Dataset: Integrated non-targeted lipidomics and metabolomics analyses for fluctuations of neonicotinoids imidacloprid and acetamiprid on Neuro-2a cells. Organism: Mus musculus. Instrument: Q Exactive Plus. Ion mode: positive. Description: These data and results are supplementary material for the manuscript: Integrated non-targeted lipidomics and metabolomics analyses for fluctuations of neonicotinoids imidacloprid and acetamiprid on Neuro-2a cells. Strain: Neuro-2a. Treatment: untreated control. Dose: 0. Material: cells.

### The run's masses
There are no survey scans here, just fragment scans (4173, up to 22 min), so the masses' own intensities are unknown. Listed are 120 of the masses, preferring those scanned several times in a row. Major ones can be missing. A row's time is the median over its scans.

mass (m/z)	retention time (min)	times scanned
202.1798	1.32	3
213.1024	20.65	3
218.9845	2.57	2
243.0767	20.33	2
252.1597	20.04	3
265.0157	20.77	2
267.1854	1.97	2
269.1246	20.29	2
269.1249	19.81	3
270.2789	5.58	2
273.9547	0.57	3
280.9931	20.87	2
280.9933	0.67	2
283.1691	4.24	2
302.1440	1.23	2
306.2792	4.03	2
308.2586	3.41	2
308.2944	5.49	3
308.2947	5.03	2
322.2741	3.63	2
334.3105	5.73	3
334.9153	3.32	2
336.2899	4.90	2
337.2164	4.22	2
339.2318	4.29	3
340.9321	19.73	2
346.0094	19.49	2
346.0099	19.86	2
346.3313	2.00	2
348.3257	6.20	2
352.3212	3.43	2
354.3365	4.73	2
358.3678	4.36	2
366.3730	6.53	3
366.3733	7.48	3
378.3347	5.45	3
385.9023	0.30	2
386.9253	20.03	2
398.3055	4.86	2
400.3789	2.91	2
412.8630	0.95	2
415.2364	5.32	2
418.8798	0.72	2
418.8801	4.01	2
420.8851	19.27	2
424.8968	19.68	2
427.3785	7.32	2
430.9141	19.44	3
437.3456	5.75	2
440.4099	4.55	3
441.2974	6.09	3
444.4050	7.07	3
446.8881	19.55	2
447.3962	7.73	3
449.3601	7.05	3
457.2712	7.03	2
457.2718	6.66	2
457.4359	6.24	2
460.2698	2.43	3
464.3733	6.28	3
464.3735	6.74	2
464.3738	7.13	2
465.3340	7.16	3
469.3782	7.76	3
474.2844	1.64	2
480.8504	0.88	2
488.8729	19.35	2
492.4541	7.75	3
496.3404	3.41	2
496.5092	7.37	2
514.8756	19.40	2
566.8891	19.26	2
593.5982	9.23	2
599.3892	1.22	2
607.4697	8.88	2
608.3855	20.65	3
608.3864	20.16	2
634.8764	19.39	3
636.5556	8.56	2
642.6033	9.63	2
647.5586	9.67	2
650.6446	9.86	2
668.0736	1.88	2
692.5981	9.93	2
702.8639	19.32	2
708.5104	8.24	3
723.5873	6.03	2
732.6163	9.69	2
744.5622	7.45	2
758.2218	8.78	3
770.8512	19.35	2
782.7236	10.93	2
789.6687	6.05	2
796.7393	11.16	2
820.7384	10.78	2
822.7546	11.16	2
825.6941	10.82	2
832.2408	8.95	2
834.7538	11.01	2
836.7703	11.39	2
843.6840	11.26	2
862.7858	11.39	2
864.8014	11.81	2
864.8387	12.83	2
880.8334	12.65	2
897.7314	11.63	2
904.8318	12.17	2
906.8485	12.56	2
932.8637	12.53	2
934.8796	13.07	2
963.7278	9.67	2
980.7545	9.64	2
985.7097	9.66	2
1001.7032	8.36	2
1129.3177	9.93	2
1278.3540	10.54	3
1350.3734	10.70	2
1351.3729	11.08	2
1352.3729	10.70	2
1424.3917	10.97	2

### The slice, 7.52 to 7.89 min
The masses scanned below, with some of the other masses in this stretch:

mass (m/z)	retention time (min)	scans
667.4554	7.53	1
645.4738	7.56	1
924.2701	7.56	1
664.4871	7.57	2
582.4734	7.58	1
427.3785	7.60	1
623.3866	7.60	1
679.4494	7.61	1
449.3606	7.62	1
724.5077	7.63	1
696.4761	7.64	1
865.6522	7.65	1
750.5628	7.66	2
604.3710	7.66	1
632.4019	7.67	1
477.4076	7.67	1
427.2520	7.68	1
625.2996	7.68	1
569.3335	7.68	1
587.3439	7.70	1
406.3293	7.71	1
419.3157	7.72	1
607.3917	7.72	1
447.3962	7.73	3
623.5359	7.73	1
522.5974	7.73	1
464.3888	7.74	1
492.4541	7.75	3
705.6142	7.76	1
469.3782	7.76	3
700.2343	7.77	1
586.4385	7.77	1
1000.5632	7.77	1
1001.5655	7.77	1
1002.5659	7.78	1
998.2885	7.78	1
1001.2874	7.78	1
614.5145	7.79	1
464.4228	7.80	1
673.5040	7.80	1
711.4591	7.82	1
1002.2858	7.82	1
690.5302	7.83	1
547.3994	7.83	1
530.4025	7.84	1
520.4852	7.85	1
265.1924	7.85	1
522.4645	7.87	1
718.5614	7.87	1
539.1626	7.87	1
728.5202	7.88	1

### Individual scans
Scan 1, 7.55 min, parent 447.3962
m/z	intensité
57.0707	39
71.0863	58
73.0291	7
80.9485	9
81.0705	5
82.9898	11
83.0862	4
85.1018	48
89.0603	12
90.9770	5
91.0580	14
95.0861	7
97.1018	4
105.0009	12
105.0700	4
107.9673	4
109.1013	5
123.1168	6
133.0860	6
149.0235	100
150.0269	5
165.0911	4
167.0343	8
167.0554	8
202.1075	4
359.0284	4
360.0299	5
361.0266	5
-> C26H56O3P+; most likely C26H55O3P as [M+H]+. No structure assigned. A better scan would help confirm this.
Fragment ions: 109.1013 C8H13+ | 105.0700 C8H9+ | 95.0861 C7H11+ | 85.1018 C6H13+ | 83.0862 C6H11+ | 82.9898 H4O3P+ | 81.0705 C6H9+ | 71.0863 C5H11+ | 57.0707 C4H9+
Chance of each structure for C26H55O3P [M+H]+: ditridecyl hydrogen phosphite, CCCCCCCCCCCCCOP(O)OCCCCCCCCCCCCC, p=0.25 | bis(11-methyldodecyl) hydrogen phosphite, CC(C)CCCCCCCCCCOP(O)OCCCCCCCCCCC(C)C, p=0.05 | octyl bis(3,5,5-trimethylhexyl) phosphite, CCCCCCCCOP(OCCC(C)CC(C)(C)C)OCCC(C)CC(C)(C)C, p=0.03 | decyl dioctyl phosphite, CCCCCCCCCCOP(OCCCCCCCC)OCCCCCCCC, p=0.03 | something else, p=0.64

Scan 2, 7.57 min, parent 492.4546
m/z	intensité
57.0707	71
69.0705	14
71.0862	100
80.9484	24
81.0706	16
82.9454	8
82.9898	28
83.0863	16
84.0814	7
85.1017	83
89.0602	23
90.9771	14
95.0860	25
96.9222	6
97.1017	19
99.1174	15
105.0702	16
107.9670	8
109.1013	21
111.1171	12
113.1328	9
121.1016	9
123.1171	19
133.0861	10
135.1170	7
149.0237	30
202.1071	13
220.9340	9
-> Fragments with one fitting formula: 135.1170 C10H15+, 133.0861 C6H13O3+, 113.1328 C8H17+, 111.1171 C8H15+, 109.1013 C8H13+, 105.0702 C8H9+, 99.1174 C7H15+, 97.1017 C7H13+, 95.0860 C7H11+, 89.0602 C4H9O2+, 85.1017 C6H13+, 84.0814 C5H10N+, 83.0863 C6H11+, 81.0706 C6H9+, 71.0862 C5H11+, 69.0705 C5H9+. Possible markers: 89.0602 (polyethylene glycol unit).

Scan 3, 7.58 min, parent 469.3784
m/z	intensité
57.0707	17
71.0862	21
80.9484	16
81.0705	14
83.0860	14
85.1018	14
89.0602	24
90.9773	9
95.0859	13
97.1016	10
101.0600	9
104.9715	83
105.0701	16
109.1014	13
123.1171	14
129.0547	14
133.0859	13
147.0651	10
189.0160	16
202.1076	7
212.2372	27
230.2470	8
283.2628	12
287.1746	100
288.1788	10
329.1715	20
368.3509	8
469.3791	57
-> Comes out with scan 1, and together they fit one molecule, C26H55O3P, as [M+H]+ there and [M+Na]+ here. The ion is then C26H55NaO3P+.
Fragment ions: 469.3791 C26H55NaO3P+ precursor | 287.1746 C13H29NaO3P+ | 109.1014 C8H13+ | 105.0701 C8H9+ | 104.9715 H3NaO3P+ | 97.1016 C7H13+ | 95.0859 C7H11+ | 85.1018 C6H13+ | 83.0860 C6H11+ | 81.0705 C6H9+ | 71.0862 C5H11+ | 57.0707 C4H9+
Chance of each structure for C26H55O3P [M+Na]+: ditridecyl hydrogen phosphite, CCCCCCCCCCCCCOP(O)OCCCCCCCCCCCCC, p=0.27 | bis(11-methyldodecyl) hydrogen phosphite, CC(C)CCCCCCCCCCOP(O)OCCCCCCCCCCC(C)C, p=0.09 | something else, p=0.64

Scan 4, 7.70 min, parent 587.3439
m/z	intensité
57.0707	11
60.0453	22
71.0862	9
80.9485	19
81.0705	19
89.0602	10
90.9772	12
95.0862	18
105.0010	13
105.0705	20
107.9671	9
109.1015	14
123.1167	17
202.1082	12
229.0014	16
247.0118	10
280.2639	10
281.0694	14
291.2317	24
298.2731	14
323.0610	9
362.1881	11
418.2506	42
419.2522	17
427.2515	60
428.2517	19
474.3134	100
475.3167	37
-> Fragments with one fitting formula: 109.1015 C8H13+, 105.0705 C8H9+, 95.0862 C7H11+, 89.0602 C4H9O2+, 81.0705 C6H9+, 71.0862 C5H11+. Ranked ion formulas (unconfirmed): C31H47N4O7+ 0.09.

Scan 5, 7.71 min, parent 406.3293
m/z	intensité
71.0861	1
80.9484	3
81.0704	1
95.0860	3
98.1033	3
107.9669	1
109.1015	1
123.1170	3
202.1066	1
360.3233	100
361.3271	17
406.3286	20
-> Ion formula C23H45NNaO3+; adduct and structure open. Another ion of the same compound would help confirm this.

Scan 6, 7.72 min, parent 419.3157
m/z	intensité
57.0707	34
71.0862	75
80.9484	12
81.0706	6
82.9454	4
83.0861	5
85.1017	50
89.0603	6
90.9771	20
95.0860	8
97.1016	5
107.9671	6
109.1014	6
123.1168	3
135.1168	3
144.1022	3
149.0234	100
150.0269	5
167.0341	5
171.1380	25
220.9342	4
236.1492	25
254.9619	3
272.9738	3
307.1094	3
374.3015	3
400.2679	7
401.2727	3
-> Ranked ion formulas (unconfirmed): C26H43O4+ 0.62. Under C26H43O4+: peaks explained: 171.1380 C10H19O2+, 167.0341 C8H7O4+, 149.0234 C8H5O3+, 109.1014 C8H13+, 97.1016 C7H13+, 95.0860 C7H11+, 85.1017 C6H13+, 83.0861 C6H11+, 81.0706 C6H9+, 71.0862 C5H11+, 57.0707 C4H9+. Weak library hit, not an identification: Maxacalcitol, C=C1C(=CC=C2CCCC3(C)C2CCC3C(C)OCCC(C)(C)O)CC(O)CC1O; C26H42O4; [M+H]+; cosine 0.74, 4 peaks.

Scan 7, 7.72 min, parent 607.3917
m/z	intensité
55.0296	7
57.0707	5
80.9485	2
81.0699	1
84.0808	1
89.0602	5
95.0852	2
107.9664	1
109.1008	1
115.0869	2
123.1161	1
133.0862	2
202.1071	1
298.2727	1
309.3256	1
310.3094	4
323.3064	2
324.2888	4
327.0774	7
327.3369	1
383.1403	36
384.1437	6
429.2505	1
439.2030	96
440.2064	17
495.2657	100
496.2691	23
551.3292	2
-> C38H56O4P+; most likely C38H55O4P as [M+H]+. No structure assigned.
Fragment ions: 495.2657 C30H40O4P+ | 439.2030 C26H32O4P+ | 57.0707 C4H9+
Chance of each structure for C38H55O4P [M+H]+: CC(C)(C)c1ccc(OP(=O)(Oc2ccc(C(C)(C)C)cc2C(C)(C)C)Oc2ccc(C(C)(C)C)cc2C(C)(C)C)cc1 (in silico), p=0.20 | something else, p=0.80

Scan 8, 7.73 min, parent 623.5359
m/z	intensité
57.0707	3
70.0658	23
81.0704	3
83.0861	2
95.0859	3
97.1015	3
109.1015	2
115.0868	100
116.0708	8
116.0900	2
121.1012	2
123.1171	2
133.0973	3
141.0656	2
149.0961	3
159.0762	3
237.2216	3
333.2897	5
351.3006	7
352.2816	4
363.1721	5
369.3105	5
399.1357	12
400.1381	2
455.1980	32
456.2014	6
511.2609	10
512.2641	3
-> C37H71N2O5+; most likely C37H70N2O5 as [M+H]+. No structure assigned.
Fragment ions: 351.3006 C21H39N2O2+ | 116.0708 C5H10NO2+ | 115.0868 C5H11N2O+ | 70.0658 C4H8N+
Chance of each structure for C37H70N2O5 [M+H]+: CCCCCCC=CCCCCCCCC(=O)OC(CCCCCCCC)CCCCCCC(=O)NC(CCCN)C(=O)O, p=0.18 | CCCCCCC=CCCCCCCCC(=O)OC(CCCCCCCCCCCCC)CC(=O)NC(CCCN)C(=O)O (in silico), p=0.06 | something else, p=0.76

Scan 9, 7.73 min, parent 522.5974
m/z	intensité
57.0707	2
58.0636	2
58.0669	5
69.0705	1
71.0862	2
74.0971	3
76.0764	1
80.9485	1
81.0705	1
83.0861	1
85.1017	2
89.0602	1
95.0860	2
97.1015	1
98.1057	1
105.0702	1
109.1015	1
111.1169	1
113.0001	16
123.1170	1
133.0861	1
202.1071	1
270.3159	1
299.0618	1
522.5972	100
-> Fragments with one fitting formula: 111.1169 C8H15+, 109.1015 C8H13+, 105.0702 C8H9+, 97.1015 C7H13+, 95.0860 C7H11+, 89.0602 C4H9O2+, 85.1017 C6H13+, 83.0861 C6H11+, 81.0705 C6H9+, 76.0764 C3H10NO+, 74.0971 C4H12N+, 71.0862 C5H11+, 69.0705 C5H9+, 57.0707 C4H9+.

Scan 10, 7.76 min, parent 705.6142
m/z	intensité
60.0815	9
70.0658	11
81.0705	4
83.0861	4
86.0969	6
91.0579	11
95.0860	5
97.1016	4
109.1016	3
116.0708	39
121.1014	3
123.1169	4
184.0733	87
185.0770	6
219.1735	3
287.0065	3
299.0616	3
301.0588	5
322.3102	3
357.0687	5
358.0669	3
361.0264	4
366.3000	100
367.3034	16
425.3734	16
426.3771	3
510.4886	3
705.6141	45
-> Fragments with one fitting formula: 116.0708 C5H10NO2+, 95.0860 C7H11+, 86.0969 C5H12N+, 70.0658 C4H8N+, 60.0815 C3H10N+.

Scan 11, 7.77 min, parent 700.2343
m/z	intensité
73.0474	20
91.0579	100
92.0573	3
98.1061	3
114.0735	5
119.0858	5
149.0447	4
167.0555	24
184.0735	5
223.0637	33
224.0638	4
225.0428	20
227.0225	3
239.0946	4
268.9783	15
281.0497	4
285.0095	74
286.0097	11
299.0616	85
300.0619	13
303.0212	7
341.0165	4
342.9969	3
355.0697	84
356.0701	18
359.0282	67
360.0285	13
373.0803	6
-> Reads as siloxane background ion.

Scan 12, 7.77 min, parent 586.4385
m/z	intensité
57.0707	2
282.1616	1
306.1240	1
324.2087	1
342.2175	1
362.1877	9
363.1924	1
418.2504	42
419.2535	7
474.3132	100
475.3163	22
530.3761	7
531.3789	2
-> C36H61NO3P+; most likely C36H60NO3P as [M+H]+. No structure assigned.
Fragment ions: 530.3761 C32H53NO3P+ loss of C4H8 | 474.3132 C28H45NO3P+ | 418.2504 C24H37NO3P+ | 362.1877 C20H29NO3P+
Chance of each structure for C36H60NO3P [M+H]+: CCCCN(CCCC)P(=O)(Oc1ccc(C(C)(C)C)cc1C(C)(C)C)Oc1ccc(C(C)(C)C)cc1C(C)(C)C (in silico), p=0.11 | CC(C)(C)c1cc(C(C)(C)C)c(OP(N)(=O)Oc2c(C(C)(C)C)cc(C(C)(C)C)cc2C(C)(C)C)c(C(C)(C)C)c1 (in silico), p=0.03 | something else, p=0.86

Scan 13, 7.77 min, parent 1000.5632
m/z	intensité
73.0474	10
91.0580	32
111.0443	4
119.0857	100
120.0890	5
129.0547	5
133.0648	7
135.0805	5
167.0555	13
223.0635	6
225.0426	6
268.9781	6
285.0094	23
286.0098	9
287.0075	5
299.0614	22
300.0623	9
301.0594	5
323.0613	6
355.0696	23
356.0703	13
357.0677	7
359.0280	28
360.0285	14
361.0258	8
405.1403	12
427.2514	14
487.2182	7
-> Fragments with one fitting formula: 135.0805 C9H11O+, 119.0857 C9H11+.

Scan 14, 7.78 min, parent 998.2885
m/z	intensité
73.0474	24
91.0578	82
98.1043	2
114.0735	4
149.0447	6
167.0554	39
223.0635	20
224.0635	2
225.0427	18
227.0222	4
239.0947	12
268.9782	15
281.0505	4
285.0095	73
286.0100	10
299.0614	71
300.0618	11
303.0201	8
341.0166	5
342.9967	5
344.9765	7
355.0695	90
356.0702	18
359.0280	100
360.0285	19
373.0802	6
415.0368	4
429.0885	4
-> Reads as siloxane background ion.

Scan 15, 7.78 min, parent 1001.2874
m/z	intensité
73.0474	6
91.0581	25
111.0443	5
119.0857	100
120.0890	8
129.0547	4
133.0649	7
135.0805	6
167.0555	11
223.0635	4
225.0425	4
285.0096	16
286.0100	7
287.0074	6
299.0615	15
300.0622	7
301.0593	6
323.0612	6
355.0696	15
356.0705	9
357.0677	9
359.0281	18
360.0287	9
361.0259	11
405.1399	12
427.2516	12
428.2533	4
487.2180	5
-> Fragments with one fitting formula: 135.0805 C9H11O+, 119.0857 C9H11+.

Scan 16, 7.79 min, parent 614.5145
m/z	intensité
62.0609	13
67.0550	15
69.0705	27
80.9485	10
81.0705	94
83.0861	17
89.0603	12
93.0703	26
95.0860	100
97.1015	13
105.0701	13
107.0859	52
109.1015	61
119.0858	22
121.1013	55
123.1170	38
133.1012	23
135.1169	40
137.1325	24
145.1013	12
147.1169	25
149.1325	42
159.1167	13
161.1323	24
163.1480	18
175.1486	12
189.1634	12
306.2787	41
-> Best ion formula, uncertain: C39H68NO4+. Another ion of the same compound would help confirm this.
Fragment ions: 189.1634 C14H21+ | 175.1486 C13H19+ | 163.1480 C12H19+ | 161.1323 C12H17+ | 159.1167 C12H15+ | 149.1325 C11H17+ | 147.1169 C11H15+ | 145.1013 C11H13+ | 137.1325 C10H17+ | 135.1169 C10H15+ | 133.1012 C10H13+ | 119.0858 C9H11+ | 109.1015 C8H13+ | 107.0859 C8H11+ | 105.0701 C8H9+ | 97.1015 C7H13+ | 95.0860 C7H11+ | 93.0703 C7H9+ | 83.0861 C6H11+ | 81.0705 C6H9+ | 69.0705 C5H9+ | 67.0550 C5H7+ | 62.0609 C2H8NO+

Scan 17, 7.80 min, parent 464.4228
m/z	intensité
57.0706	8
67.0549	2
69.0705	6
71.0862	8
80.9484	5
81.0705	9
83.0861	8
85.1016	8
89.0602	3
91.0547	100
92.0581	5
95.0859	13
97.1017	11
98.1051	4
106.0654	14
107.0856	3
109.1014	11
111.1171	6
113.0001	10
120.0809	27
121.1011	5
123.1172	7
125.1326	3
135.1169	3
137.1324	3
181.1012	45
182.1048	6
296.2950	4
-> This mass peaks at the same time as that of scan 1, and together they fit one molecule, C26H55O3P, as [M+H]+ there and [M+NH4]+ here. So this ion is probably C26H59NO3P+.
Fragment ions: 111.1171 C8H15+ | 109.1014 C8H13+ | 97.1017 C7H13+ | 95.0859 C7H11+ | 91.0547 C7H7+ | 85.1016 C6H13+ | 83.0861 C6H11+ | 81.0705 C6H9+ | 71.0862 C5H11+ | 69.0705 C5H9+ | 57.0706 C4H9+

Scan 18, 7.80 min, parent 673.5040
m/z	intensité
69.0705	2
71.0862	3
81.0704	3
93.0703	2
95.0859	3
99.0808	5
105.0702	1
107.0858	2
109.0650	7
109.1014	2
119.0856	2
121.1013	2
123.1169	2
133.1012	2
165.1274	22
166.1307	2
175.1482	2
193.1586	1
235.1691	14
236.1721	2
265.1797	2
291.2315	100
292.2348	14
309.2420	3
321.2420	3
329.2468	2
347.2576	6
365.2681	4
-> Ion formula C41H69O7+; adduct and structure open.

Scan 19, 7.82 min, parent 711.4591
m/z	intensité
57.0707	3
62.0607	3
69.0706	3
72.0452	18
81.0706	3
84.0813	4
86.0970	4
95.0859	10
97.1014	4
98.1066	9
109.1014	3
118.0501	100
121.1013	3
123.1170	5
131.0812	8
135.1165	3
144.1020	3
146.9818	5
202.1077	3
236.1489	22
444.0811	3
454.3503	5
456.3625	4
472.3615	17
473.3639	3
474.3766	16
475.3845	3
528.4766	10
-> Best ion formula, uncertain: C41H68KO7+. Another ion of the same compound would help confirm this. Much of the strong signal is not assigned to this ion.

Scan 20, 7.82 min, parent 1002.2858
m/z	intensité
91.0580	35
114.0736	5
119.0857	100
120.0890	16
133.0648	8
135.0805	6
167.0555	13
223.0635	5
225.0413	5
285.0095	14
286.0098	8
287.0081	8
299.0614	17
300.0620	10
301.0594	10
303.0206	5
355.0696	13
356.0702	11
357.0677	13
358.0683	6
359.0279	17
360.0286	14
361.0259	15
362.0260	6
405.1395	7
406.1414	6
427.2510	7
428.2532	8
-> Fragments with one fitting formula: 135.0805 C9H11O+, 119.0857 C9H11+.

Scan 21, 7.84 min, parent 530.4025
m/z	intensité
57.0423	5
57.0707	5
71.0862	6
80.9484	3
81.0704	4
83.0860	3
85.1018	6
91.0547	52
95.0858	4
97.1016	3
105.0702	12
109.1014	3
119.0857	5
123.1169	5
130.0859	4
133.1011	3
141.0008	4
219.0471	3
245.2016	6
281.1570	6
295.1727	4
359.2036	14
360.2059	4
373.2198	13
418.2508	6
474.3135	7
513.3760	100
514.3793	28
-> Fragments with one fitting formula: 105.0702 C8H9+, 91.0547 C7H7+, 85.1018 C6H13+, 71.0862 C5H11+. Possible markers: 91.0547 (benzyl or tropylium). Ranked ion formulas (unconfirmed): C33H56NO2S+ 0.13.

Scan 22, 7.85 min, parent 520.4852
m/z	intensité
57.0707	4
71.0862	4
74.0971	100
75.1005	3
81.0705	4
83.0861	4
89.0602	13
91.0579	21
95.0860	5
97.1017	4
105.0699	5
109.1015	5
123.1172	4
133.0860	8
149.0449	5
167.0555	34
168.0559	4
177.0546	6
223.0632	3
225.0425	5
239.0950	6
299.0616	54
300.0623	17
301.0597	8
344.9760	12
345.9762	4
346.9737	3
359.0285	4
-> Fragments with one fitting formula: 149.0449 C5H9O5+, 133.0860 C6H13O3+, 89.0602 C4H9O2+, 74.0971 C4H12N+.

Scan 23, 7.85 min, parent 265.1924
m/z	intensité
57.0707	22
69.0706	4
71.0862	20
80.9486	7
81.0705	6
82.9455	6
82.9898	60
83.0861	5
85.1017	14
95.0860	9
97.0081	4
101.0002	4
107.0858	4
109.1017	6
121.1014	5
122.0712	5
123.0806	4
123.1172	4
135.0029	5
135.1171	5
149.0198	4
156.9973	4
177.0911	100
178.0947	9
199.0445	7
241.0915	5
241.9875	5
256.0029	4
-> Fragments with one fitting formula: 135.1171 C10H15+, 109.1017 C8H13+, 95.0860 C7H11+, 85.1017 C6H13+, 83.0861 C6H11+, 81.0705 C6H9+, 71.0862 C5H11+.

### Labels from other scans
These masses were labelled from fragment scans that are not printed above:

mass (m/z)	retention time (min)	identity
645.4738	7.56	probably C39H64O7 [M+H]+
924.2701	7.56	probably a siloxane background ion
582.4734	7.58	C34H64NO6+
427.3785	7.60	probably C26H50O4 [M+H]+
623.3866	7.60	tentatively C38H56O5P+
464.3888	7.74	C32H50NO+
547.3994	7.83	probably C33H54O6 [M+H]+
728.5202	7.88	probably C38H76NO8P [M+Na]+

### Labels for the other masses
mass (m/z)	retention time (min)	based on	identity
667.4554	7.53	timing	probably [M+Na]+ of the molecule that gives 645.4738 (C39H64O7)
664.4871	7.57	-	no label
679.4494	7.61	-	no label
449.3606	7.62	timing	probably [M+Na]+ of the molecule that gives 427.3785 (C26H50O4)
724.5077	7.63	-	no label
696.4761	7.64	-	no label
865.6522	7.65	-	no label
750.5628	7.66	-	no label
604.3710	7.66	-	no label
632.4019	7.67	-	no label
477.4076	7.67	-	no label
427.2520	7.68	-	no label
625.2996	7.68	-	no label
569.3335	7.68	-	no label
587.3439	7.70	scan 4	no label
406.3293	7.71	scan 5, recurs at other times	probably C23H45NNaO3+ (perhaps background, or a peak's tail)
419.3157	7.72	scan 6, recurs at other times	no label (perhaps background, or a peak's tail)
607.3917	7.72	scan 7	probably C38H55O4P [M+H]+
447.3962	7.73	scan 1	probably C26H55O3P [M+H]+
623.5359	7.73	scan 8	probably C37H70N2O5 [M+H]+
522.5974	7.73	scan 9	no label
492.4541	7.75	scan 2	no label
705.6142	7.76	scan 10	no label
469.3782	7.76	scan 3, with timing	probably [M+Na]+ of the molecule that gives 447.3962 (C26H55O3P)
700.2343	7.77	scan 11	probably a siloxane background ion
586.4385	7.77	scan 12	probably C36H60NO3P [M+H]+
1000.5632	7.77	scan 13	no label
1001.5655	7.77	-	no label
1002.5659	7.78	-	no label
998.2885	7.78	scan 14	probably a siloxane background ion
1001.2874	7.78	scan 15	no label
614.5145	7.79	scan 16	tentatively C39H68NO4+
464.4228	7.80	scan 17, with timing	probably [M+NH4]+ of the molecule that gives 447.3962 (C26H55O3P)
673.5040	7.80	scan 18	probably C41H69O7+
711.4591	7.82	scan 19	tentatively C41H68KO7+ (the spectrum may be mixed)
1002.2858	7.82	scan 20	no label
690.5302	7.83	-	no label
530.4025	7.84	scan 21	no label
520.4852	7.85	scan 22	no label
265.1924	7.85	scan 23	no label
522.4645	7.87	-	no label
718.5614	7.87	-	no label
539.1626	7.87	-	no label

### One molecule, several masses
- At 7.56 min, 2 masses probably come from one molecule, C39H64O7: 645.4738 [M+H]+ and 667.4554 [M+Na]+.
- At 7.60 min, 2 masses probably come from one molecule, C26H50O4: 427.3785 [M+H]+ and 449.3606 [M+Na]+.
- At 7.73 min, 3 masses probably come from one molecule, C26H55O3P: 447.3962 [M+H]+, 469.3782 [M+Na]+ and 464.4228 [M+NH4]+.